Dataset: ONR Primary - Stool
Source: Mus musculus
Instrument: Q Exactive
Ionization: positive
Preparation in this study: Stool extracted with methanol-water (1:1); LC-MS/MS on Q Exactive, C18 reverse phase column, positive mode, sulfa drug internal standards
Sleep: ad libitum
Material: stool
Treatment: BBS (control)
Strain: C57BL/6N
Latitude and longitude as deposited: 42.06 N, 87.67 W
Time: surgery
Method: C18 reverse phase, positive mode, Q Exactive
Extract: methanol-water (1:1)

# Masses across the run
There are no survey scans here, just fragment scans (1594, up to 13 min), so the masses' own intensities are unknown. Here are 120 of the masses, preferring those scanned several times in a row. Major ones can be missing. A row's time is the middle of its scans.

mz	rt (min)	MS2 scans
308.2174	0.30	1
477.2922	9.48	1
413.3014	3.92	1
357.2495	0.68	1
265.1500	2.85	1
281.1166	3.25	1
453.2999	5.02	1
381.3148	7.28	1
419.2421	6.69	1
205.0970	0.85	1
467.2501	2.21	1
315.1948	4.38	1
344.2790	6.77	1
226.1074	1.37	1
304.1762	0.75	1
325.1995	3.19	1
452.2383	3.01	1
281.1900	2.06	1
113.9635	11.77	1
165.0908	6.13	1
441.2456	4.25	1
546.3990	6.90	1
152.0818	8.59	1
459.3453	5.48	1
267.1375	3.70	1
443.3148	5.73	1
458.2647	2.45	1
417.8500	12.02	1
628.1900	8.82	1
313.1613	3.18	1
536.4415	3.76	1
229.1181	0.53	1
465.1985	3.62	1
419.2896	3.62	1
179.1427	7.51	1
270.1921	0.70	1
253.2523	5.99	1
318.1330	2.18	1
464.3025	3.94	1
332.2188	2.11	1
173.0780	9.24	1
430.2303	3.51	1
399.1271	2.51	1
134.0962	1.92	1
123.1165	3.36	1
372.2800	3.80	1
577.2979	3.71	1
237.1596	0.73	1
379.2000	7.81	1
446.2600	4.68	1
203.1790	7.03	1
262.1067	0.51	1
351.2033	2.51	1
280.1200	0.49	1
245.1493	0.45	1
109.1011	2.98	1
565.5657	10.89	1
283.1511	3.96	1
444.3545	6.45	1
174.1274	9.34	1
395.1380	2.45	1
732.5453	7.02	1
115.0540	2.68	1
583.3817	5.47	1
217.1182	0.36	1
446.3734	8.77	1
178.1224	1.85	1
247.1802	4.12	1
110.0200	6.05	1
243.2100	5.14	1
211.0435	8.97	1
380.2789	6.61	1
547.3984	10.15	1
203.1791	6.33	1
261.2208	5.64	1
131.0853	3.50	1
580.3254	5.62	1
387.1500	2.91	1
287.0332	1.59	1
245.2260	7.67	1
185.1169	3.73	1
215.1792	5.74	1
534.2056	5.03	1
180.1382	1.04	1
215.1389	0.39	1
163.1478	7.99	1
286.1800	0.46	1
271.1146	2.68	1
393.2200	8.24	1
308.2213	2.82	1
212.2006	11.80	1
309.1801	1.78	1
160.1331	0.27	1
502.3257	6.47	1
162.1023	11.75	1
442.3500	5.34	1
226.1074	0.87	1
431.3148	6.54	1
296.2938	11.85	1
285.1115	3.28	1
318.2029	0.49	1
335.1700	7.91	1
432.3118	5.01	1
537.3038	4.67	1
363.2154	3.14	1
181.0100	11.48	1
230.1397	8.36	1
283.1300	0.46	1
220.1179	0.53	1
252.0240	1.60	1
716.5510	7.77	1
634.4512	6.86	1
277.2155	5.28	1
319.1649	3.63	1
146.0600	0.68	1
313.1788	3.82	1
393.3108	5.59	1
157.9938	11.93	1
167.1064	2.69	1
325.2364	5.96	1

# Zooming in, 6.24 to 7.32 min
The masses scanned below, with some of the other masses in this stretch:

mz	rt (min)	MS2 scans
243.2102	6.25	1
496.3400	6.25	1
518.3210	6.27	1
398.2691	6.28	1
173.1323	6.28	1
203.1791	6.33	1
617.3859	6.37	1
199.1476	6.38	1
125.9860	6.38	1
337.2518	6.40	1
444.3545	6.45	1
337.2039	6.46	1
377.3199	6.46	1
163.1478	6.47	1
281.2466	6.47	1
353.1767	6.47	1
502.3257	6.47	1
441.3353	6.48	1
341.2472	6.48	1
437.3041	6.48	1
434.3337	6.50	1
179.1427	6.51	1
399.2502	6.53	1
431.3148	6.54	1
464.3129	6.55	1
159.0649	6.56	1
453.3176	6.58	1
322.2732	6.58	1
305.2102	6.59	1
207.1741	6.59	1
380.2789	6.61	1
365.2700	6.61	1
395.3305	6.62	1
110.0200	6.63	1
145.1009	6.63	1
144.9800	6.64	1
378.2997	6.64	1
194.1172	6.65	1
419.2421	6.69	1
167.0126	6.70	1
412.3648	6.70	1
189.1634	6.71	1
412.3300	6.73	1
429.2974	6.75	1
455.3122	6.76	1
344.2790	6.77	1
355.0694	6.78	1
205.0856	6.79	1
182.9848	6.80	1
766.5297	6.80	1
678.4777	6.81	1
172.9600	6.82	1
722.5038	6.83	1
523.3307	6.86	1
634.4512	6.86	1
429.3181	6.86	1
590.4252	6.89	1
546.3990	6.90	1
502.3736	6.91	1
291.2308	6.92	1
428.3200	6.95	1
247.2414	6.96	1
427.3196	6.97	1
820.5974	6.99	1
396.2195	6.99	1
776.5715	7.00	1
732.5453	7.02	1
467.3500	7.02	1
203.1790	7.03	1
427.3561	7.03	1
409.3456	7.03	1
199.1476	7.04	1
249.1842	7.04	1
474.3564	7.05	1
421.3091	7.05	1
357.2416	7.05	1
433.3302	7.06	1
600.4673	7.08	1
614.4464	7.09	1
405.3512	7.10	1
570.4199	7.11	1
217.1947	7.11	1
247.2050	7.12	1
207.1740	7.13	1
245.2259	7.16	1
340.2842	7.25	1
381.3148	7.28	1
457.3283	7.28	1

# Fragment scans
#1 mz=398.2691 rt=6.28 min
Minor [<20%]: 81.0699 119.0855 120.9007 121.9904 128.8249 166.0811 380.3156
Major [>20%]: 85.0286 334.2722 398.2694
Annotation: Formula candidates: C25H36NO3+, score 0.56. If right, neutral C25H35NO3, [M+H]+. Under C25H36NO3+: assigned ions: 119.0855 C9H11+, 85.0286 C4H5O2+, 81.0699 C6H9+.

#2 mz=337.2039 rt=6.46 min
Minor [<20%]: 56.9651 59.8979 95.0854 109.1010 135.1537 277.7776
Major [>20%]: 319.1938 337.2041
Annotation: Formula candidates: C19H30ClN2O+, score 0.24. Losses from the precursor: H2O to 319.1938. Low-mass fragments fit 95.0854 C7H11+.

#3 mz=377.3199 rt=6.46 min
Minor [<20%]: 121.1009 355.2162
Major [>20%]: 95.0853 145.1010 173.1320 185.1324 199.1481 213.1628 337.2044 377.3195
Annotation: Best ion formula, uncertain: C28H41+. This scan alone may not settle the call.
Annotated peaks:
  377.3195: C28H41+ (precursor)
  213.1628: C16H21+
  199.1481: C15H19+
  185.1324: C14H17+
  173.1320: C13H17+
  145.1010: C11H13+
  121.1009: C9H13+
  95.0853: C7H11+

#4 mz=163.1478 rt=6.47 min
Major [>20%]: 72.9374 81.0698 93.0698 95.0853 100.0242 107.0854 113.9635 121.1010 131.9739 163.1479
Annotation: The ion is C12H19+.
Annotated peaks:
  163.1479: C12H19+ (precursor)
  121.1010: C9H13+
  107.0854: C8H11+
  95.0853: C7H11+
  93.0698: C7H9+
  81.0698: C6H9+

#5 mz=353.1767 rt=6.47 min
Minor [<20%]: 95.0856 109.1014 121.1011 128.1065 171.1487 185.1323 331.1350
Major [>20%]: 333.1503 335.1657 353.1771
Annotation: The ion is C20H22FN4O+. This scan alone may not settle the call.
Annotated peaks:
  353.1771: C20H22FN4O+ (precursor)
  335.1657: C20H20FN4+
  185.1323: C14H17+
  128.1065: C7H14NO+
  121.1011: C9H13+
  109.1014: C8H13+
  95.0856: C7H11+

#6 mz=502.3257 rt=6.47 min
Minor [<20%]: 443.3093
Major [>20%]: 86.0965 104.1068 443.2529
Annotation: C24H50NNaO6P+; most likely C24H50NO6P as [M+Na]+. No structure assigned. Class: Glycerophospholipids.
Annotated peaks:
  443.2529: C21H41NaO6P+
  104.1068: C5H14NO+
  86.0965: C5H12N+

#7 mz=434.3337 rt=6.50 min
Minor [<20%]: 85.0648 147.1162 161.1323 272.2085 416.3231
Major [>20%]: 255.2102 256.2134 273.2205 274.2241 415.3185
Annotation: C27H45O4+; most likely C27H44O4 as [M+H]+. No structure assigned. The selected precursor is its M+1 isotope peak.

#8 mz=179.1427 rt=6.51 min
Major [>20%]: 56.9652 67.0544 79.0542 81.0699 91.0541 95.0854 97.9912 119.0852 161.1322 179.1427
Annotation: The ion is C12H19O+.
Annotated peaks:
  179.1427: C12H19O+ (precursor)
  161.1322: C12H17+
  119.0852: C9H11+
  95.0854: C7H11+
  91.0541: C7H7+
  81.0699: C6H9+
  79.0542: C6H7+
  67.0544: C5H7+

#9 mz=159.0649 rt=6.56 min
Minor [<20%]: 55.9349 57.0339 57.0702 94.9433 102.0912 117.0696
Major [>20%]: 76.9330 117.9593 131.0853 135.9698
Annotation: Reads as inorganic or metal-containing ion. This scan alone may not settle the call.

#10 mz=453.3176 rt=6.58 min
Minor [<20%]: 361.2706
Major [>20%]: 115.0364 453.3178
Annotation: C24H46NaO6+; most likely C24H46O6 as [M+Na]+. No structure assigned.
Annotated peaks:
  453.3178: C24H46NaO6+ (precursor)
  361.2706: C21H38NaO3+
  115.0364: C3H8NaO3+

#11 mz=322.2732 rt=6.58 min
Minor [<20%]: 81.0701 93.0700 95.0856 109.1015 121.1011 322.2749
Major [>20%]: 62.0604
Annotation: A weak lead: NAE 18:3, C20H35NO2, [M+H]+.
Annotated peaks:
  322.2749: C20H36NO2+ (precursor)
  121.1011: C9H13+
  109.1015: C8H13+
  95.0856: C7H11+
  93.0700: C7H9+
  81.0701: C6H9+
  62.0604: C2H8NO+

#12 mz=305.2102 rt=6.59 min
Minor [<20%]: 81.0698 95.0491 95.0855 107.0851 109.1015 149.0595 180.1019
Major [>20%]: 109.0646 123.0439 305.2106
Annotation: Best ion formula, uncertain: C19H29O3+.
Annotated peaks:
  305.2106: C19H29O3+ (precursor)
  149.0595: C9H9O2+
  123.0439: C7H7O2+
  109.1015: C8H13+
  109.0646: C7H9O+
  107.0851: C8H11+
  95.0855: C7H11+
  95.0491: C6H7O+
  81.0698: C6H9+

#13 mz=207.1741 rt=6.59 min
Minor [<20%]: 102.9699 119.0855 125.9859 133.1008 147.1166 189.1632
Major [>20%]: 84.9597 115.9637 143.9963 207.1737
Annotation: The ion is C14H23O+. Much of the strong signal is not assigned to this ion.

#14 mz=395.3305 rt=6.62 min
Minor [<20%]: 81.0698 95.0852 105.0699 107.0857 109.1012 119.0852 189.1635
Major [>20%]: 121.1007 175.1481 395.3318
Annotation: Best ion formula, uncertain: C28H43O+.
Ranked candidates for C28H44O2 [M+H-H2O]+:
  CCCCCCC(CC=C(C)C=CC=C(C)C=CC1=C(C)CCCC1(C)C)C(=O)O 0.05
  CC1CCC2(C=O)CCC3(C)C(=CCC4C5(C)CCC(O)C(C)C5CCC43C)C2C1 0.04
  C#CC(C)(O)CCC(C)C1CCC2C3CC=C4CC(C)(O)CCC4(C)C3CCC12C 0.03
  not listed 0.88
Annotated peaks:
  395.3318: C28H43O+ (precursor)
  189.1635: C14H21+
  175.1481: C13H19+
  121.1007: C9H13+
  119.0852: C9H11+
  109.1012: C8H13+
  107.0857: C8H11+
  105.0699: C8H9+
  95.0852: C7H11+
  81.0698: C6H9+

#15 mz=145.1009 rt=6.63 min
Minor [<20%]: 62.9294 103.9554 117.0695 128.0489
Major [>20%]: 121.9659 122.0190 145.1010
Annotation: Best ion formula, uncertain: C11H13+. May be an in-source fragment. Much of the strong signal is not assigned to this ion.

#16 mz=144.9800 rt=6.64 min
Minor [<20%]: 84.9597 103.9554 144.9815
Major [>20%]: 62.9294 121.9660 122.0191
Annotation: Reads as inorganic or metal-containing ion.

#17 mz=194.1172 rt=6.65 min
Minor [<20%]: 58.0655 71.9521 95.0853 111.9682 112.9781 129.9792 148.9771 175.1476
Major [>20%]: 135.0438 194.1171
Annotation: C11H16NO2+; most likely C11H16NO2 as [M]+. No structure assigned.
Ranked candidates for C11H16NO2 [M]+:
  (4-carboxyphenyl)methyl-trimethylazanium, C[N+](C)(C)Cc1ccc(C(=O)O)cc1 0.48
  (3-carboxyphenyl)methyl-trimethylazanium, C[N+](C)(C)Cc1cccc(C(=O)O)c1 0.03
  not listed 0.49
Annotated peaks:
  194.1171: C11H16NO2+ (precursor)
  135.0438: C8H7O2+
  95.0853: C7H11+
  58.0655: C3H8N+

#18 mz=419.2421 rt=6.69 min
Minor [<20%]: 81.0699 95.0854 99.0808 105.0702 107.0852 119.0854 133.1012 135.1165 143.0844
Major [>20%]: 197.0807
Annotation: C24H35O6+; most likely C24H34O6 as [M+H]+. No structure assigned.
Annotated peaks:
  197.0807: C10H13O4+
  143.0844: C11H11+
  135.1165: C10H15+
  133.1012: C10H13+
  119.0854: C9H11+
  107.0852: C8H11+
  105.0702: C8H9+
  99.0808: C6H11O+
  95.0854: C7H11+
  81.0699: C6H9+

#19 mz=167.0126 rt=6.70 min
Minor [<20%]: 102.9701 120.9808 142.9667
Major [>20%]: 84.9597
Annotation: Reads as inorganic or metal-containing ion.

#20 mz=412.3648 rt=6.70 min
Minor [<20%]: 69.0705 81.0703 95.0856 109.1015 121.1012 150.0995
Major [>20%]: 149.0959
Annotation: Best ion formula, uncertain: C29H47O+. The selected precursor is its M+1 isotope peak.

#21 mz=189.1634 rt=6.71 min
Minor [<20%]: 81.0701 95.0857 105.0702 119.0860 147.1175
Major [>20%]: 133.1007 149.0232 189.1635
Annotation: Best ion formula, uncertain: C14H21+.

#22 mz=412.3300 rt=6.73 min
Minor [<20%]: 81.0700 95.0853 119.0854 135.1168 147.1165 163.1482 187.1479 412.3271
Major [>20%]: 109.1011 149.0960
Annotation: Low-mass fragments fit 163.1482 C12H19+, 149.0960 C10H13O+, 147.1165 C11H15+, 135.1168 C10H15+, 119.0854 C9H11+, 109.1011 C8H13+, 95.0853 C7H11+, 81.0700 C6H9+.

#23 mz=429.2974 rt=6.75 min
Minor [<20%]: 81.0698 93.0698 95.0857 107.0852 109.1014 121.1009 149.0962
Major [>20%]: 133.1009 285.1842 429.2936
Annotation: Formula candidates: C27H41O4+, score 0.16. Low-mass fragments fit 149.0962 C10H13O+, 133.1009 C10H13+, 121.1009 C9H13+, 109.1014 C8H13+, 107.0852 C8H11+, 95.0857 C7H11+, 93.0698 C7H9+, 81.0698 C6H9+.

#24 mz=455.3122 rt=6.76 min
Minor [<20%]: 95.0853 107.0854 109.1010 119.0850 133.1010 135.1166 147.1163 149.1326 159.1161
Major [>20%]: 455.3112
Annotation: C27H44NaO4+; most likely C27H44O4 as [M+Na]+. No structure assigned.
Ranked candidates for C27H44O4 [M+Na]+:
  Calcitetrol, C=C1C(=CC=C2CCCC3(C)C2CCC3C(C)CCC(O)C(C)(C)O)CC(O)CC1O 0.11
  1-alpha-25,26-dihydroxy-vitamin D3, C=C1C(=CC=C2CCCC3(C)C2CCC3C(C)CCCC(C)(O)CO)CC(O)CC1O 0.04
  C=C1CCC(O)CC1=CC=C1CCCC2(C)C1CCC2C(C)CCC(O)C(C)(O)CO 0.03
  1alpha,23S,25-trihydroxycholecalciferol, C=C1C(=CC=C2CCCC3(C)C2CCC3C(C)CC(O)CC(C)(C)O)CC(O)CC1O 0.03
  not listed 0.79
Annotated peaks:
  455.3112: C27H44NaO4+ (precursor)
  159.1161: C12H15+
  149.1326: C11H17+
  147.1163: C11H15+
  135.1166: C10H15+
  133.1010: C10H13+
  119.0850: C9H11+
  109.1010: C8H13+
  107.0854: C8H11+
  95.0853: C7H11+

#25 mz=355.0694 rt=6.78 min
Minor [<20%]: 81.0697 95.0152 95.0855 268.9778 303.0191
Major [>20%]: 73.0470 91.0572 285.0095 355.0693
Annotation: Reads as siloxane background ion.

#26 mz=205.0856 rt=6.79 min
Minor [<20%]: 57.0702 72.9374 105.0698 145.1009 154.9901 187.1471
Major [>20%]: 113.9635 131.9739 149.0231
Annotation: The ion is C12H13O3+. Much of the strong signal is not assigned to this ion.

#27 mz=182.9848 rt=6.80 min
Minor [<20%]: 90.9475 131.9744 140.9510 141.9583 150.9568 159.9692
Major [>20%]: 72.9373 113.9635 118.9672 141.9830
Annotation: Reads as inorganic or metal-containing ion.

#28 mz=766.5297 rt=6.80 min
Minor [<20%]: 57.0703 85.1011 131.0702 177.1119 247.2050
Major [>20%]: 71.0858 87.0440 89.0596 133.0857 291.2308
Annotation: [M+NH4]+ of C39H72O13; a weak lead is CCCCCCCCCc1ccc(OCCOCCOCCOCCOCCOCCOCCOCCOCCOCCOCCOCCO)cc1 or something close to it.
Ranked candidates for C39H72O13 [M+NH4]+:
  CCCCCCCCCc1ccc(OCCOCCOCCOCCOCCOCCOCCOCCOCCOCCOCCOCCO)cc1 0.34
  CCCCCCC(C)(C)c1ccc(OCCOCCOCCOCCOCCOCCOCCOCCOCCOCCOCCOCCO)cc1 0.10
  CCC(C)CCC(CC)c1ccc(OCCOCCOCCOCCOCCOCCOCCOCCOCCOCCOCCOCCO)cc1 0.06
  CCCCC(CCCC)c1ccc(OCCOCCOCCOCCOCCOCCOCCOCCOCCOCCOCCOCCO)cc1 0.03
  not listed 0.47
Annotated peaks:
  291.2308: C19H31O2+
  247.2050: C17H27O+
  177.1119: C8H17O4+
  133.0857: C6H13O3+
  131.0702: C6H11O3+
  89.0596: C4H9O2+
  87.0440: C4H7O2+
  85.1011: C6H13+
  71.0858: C5H11+
  57.0703: C4H9+

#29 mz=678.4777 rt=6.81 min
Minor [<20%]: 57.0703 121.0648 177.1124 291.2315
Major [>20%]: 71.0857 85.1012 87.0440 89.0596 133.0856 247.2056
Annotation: C35H68NO11+; most likely C35H64O11 as [M+NH4]+. No structure assigned.
Ranked candidates for C35H64O11 [M+NH4]+:
  CCCCCCCCCc1ccc(OCCOCCOCCOCCOCCOCCOCCOCCOCCOCCO)cc1 0.29
  CCCCCCC(C)(C)c1ccc(OCCOCCOCCOCCOCCOCCOCCOCCOCCOCCO)cc1 0.14
  CC(C)C(C)CC(C)(C)c1ccc(OCCOCCOCCOCCOCCOCCOCCOCCOCCOCCO)cc1 0.06
  CC(C)CCCCCCc1ccc(OCCOCCOCCOCCOCCOCCOCCOCCOCCOCCO)cc1 0.03
  not listed 0.48
Annotated peaks:
  291.2315: C19H31O2+
  247.2056: C17H27O+
  177.1124: C8H17O4+
  133.0856: C6H13O3+
  121.0648: C8H9O+
  89.0596: C4H9O2+
  87.0440: C4H7O2+
  85.1012: C6H13+
  71.0857: C5H11+
  57.0703: C4H9+

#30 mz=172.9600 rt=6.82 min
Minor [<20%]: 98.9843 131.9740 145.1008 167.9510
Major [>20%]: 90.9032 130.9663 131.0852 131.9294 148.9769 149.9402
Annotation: Reads as inorganic or metal-containing ion.

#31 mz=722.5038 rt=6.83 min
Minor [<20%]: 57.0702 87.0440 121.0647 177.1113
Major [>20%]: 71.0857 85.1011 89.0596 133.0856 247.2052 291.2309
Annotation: [M+NH4]+ of C37H68O12; a weak lead is CCCCCCCCCc1ccc(OCCOCCOCCOCCOCCOCCOCCOCCOCCOCCOCCO)cc1 or something close to it. Class: Phenol ethers.
Ranked candidates for C37H68O12 [M+NH4]+:
  CCCCCCCCCc1ccc(OCCOCCOCCOCCOCCOCCOCCOCCOCCOCCOCCO)cc1 0.37
  CCCCCCC(C)(C)c1ccc(OCCOCCOCCOCCOCCOCCOCCOCCOCCOCCOCCO)cc1 0.11
  CCC(C)CCC(CC)c1ccc(OCCOCCOCCOCCOCCOCCOCCOCCOCCOCCOCCO)cc1 0.06
  not listed 0.46
Annotated peaks:
  291.2309: C19H31O2+
  247.2052: C17H27O+
  177.1113: C8H17O4+
  133.0856: C6H13O3+
  121.0647: C8H9O+
  89.0596: C4H9O2+
  87.0440: C4H7O2+
  85.1011: C6H13+
  71.0857: C5H11+
  57.0702: C4H9+

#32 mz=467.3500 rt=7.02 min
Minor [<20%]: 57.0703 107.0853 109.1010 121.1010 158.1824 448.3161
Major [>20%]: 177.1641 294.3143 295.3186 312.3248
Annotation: Low-mass fragments fit 121.1010 C9H13+, 109.1010 C8H13+, 107.0853 C8H11+, 57.0703 C4H9+.

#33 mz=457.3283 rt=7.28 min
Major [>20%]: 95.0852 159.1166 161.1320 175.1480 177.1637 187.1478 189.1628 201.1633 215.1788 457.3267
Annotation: Formula candidates: C29H45O4+, score 0.31. Low-mass fragments fit 161.1320 C12H17+, 159.1166 C12H15+, 95.0852 C7H11+.

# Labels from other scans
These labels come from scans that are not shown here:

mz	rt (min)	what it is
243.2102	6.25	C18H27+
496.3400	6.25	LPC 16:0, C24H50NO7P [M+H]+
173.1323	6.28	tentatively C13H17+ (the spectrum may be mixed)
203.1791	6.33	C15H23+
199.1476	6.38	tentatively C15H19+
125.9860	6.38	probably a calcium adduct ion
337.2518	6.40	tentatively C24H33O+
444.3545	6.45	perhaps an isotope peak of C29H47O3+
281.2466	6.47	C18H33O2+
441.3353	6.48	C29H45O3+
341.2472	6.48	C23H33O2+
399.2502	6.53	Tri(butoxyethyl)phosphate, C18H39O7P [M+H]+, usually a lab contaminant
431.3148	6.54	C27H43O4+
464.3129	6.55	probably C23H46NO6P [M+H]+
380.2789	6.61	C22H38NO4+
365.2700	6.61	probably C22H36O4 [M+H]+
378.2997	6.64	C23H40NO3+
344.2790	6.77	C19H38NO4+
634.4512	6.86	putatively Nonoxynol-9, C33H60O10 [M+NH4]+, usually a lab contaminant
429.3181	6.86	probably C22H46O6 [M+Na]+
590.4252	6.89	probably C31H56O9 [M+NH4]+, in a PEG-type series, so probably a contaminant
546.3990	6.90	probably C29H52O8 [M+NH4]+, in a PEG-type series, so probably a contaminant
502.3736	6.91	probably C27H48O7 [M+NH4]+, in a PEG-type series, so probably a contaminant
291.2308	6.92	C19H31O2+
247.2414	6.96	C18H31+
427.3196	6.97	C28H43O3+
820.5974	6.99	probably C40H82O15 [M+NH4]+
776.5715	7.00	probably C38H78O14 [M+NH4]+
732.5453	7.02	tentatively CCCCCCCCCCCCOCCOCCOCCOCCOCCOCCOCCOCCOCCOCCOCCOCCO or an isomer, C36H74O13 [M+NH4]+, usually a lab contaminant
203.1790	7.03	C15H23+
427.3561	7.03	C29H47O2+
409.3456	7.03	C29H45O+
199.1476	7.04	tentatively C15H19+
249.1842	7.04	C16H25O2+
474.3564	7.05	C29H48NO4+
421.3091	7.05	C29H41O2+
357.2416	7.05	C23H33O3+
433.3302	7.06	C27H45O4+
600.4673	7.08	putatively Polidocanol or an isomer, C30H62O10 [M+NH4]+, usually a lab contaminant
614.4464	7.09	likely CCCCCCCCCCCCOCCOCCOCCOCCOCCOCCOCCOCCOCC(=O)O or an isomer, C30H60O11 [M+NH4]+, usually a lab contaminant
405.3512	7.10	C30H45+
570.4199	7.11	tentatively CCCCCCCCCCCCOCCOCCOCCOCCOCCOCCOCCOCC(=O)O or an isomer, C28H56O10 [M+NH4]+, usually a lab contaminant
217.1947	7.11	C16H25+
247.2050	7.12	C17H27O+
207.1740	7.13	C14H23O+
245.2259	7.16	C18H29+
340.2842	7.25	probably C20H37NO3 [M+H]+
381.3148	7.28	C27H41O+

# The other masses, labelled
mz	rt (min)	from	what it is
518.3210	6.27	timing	probably [M+Na]+ of the molecule that gives 496.3400 (LPC 16:0)
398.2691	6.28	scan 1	unknown
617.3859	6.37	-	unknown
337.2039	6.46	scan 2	unknown
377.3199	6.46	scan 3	tentatively C28H41+
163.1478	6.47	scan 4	C12H19+
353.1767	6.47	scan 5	probably C20H22FN4O+
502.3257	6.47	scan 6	probably C24H50NO6P [M+Na]+
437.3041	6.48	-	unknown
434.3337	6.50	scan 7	perhaps an isotope peak of C27H45O4+
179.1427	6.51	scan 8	C12H19O+
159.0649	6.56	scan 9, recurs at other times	probably an inorganic or metal-containing ion (perhaps background, or a peak's tail)
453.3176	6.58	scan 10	probably C24H46O6 [M+Na]+
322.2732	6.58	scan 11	tentatively NAE 18:3, C20H35NO2 [M+H]+
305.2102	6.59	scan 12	tentatively C19H29O3+
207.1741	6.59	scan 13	probably C14H23O+ (the spectrum may be mixed)
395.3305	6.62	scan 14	tentatively C28H43O+
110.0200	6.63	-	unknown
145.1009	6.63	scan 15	tentatively C11H13+ (the spectrum may be mixed)
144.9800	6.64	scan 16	probably an inorganic or metal-containing ion
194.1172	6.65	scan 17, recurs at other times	probably C11H16NO2 [M]+ (perhaps background, or a peak's tail)
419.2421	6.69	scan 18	probably C24H34O6 [M+H]+
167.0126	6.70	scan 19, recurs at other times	probably an inorganic or metal-containing ion (perhaps background, or a peak's tail)
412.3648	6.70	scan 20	perhaps an isotope peak of C29H47O+
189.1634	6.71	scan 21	tentatively C14H21+
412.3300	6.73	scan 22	unknown
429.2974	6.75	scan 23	unknown
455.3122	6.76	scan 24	probably C27H44O4 [M+Na]+
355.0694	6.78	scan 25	probably a siloxane background ion
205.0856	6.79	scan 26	probably C12H13O3+ (the spectrum may be mixed)
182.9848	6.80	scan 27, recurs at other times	probably an inorganic or metal-containing ion (perhaps background, or a peak's tail)
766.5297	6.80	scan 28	tentatively CCCCCCCCCc1ccc(OCCOCCOCCOCCOCCOCCOCCOCCOCCOCCOCCOCCO)cc1 or an isomer, C39H72O13 [M+NH4]+, usually a lab contaminant
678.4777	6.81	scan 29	probably C35H64O11 [M+NH4]+, in a PEG-type series, so probably a contaminant
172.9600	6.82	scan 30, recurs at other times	probably an inorganic or metal-containing ion (perhaps background, or a peak's tail)
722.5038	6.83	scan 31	tentatively CCCCCCCCCc1ccc(OCCOCCOCCOCCOCCOCCOCCOCCOCCOCCOCCO)cc1 or an isomer, C37H68O12 [M+NH4]+, usually a lab contaminant
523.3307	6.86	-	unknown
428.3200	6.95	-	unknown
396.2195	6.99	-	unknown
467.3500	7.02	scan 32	unknown
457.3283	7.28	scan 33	unknown

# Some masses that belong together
- At 6.25 min, 2 masses probably come from one molecule, LPC 16:0 (C24H50NO7P): 496.3400 [M+H]+ and 518.3210 [M+Na]+.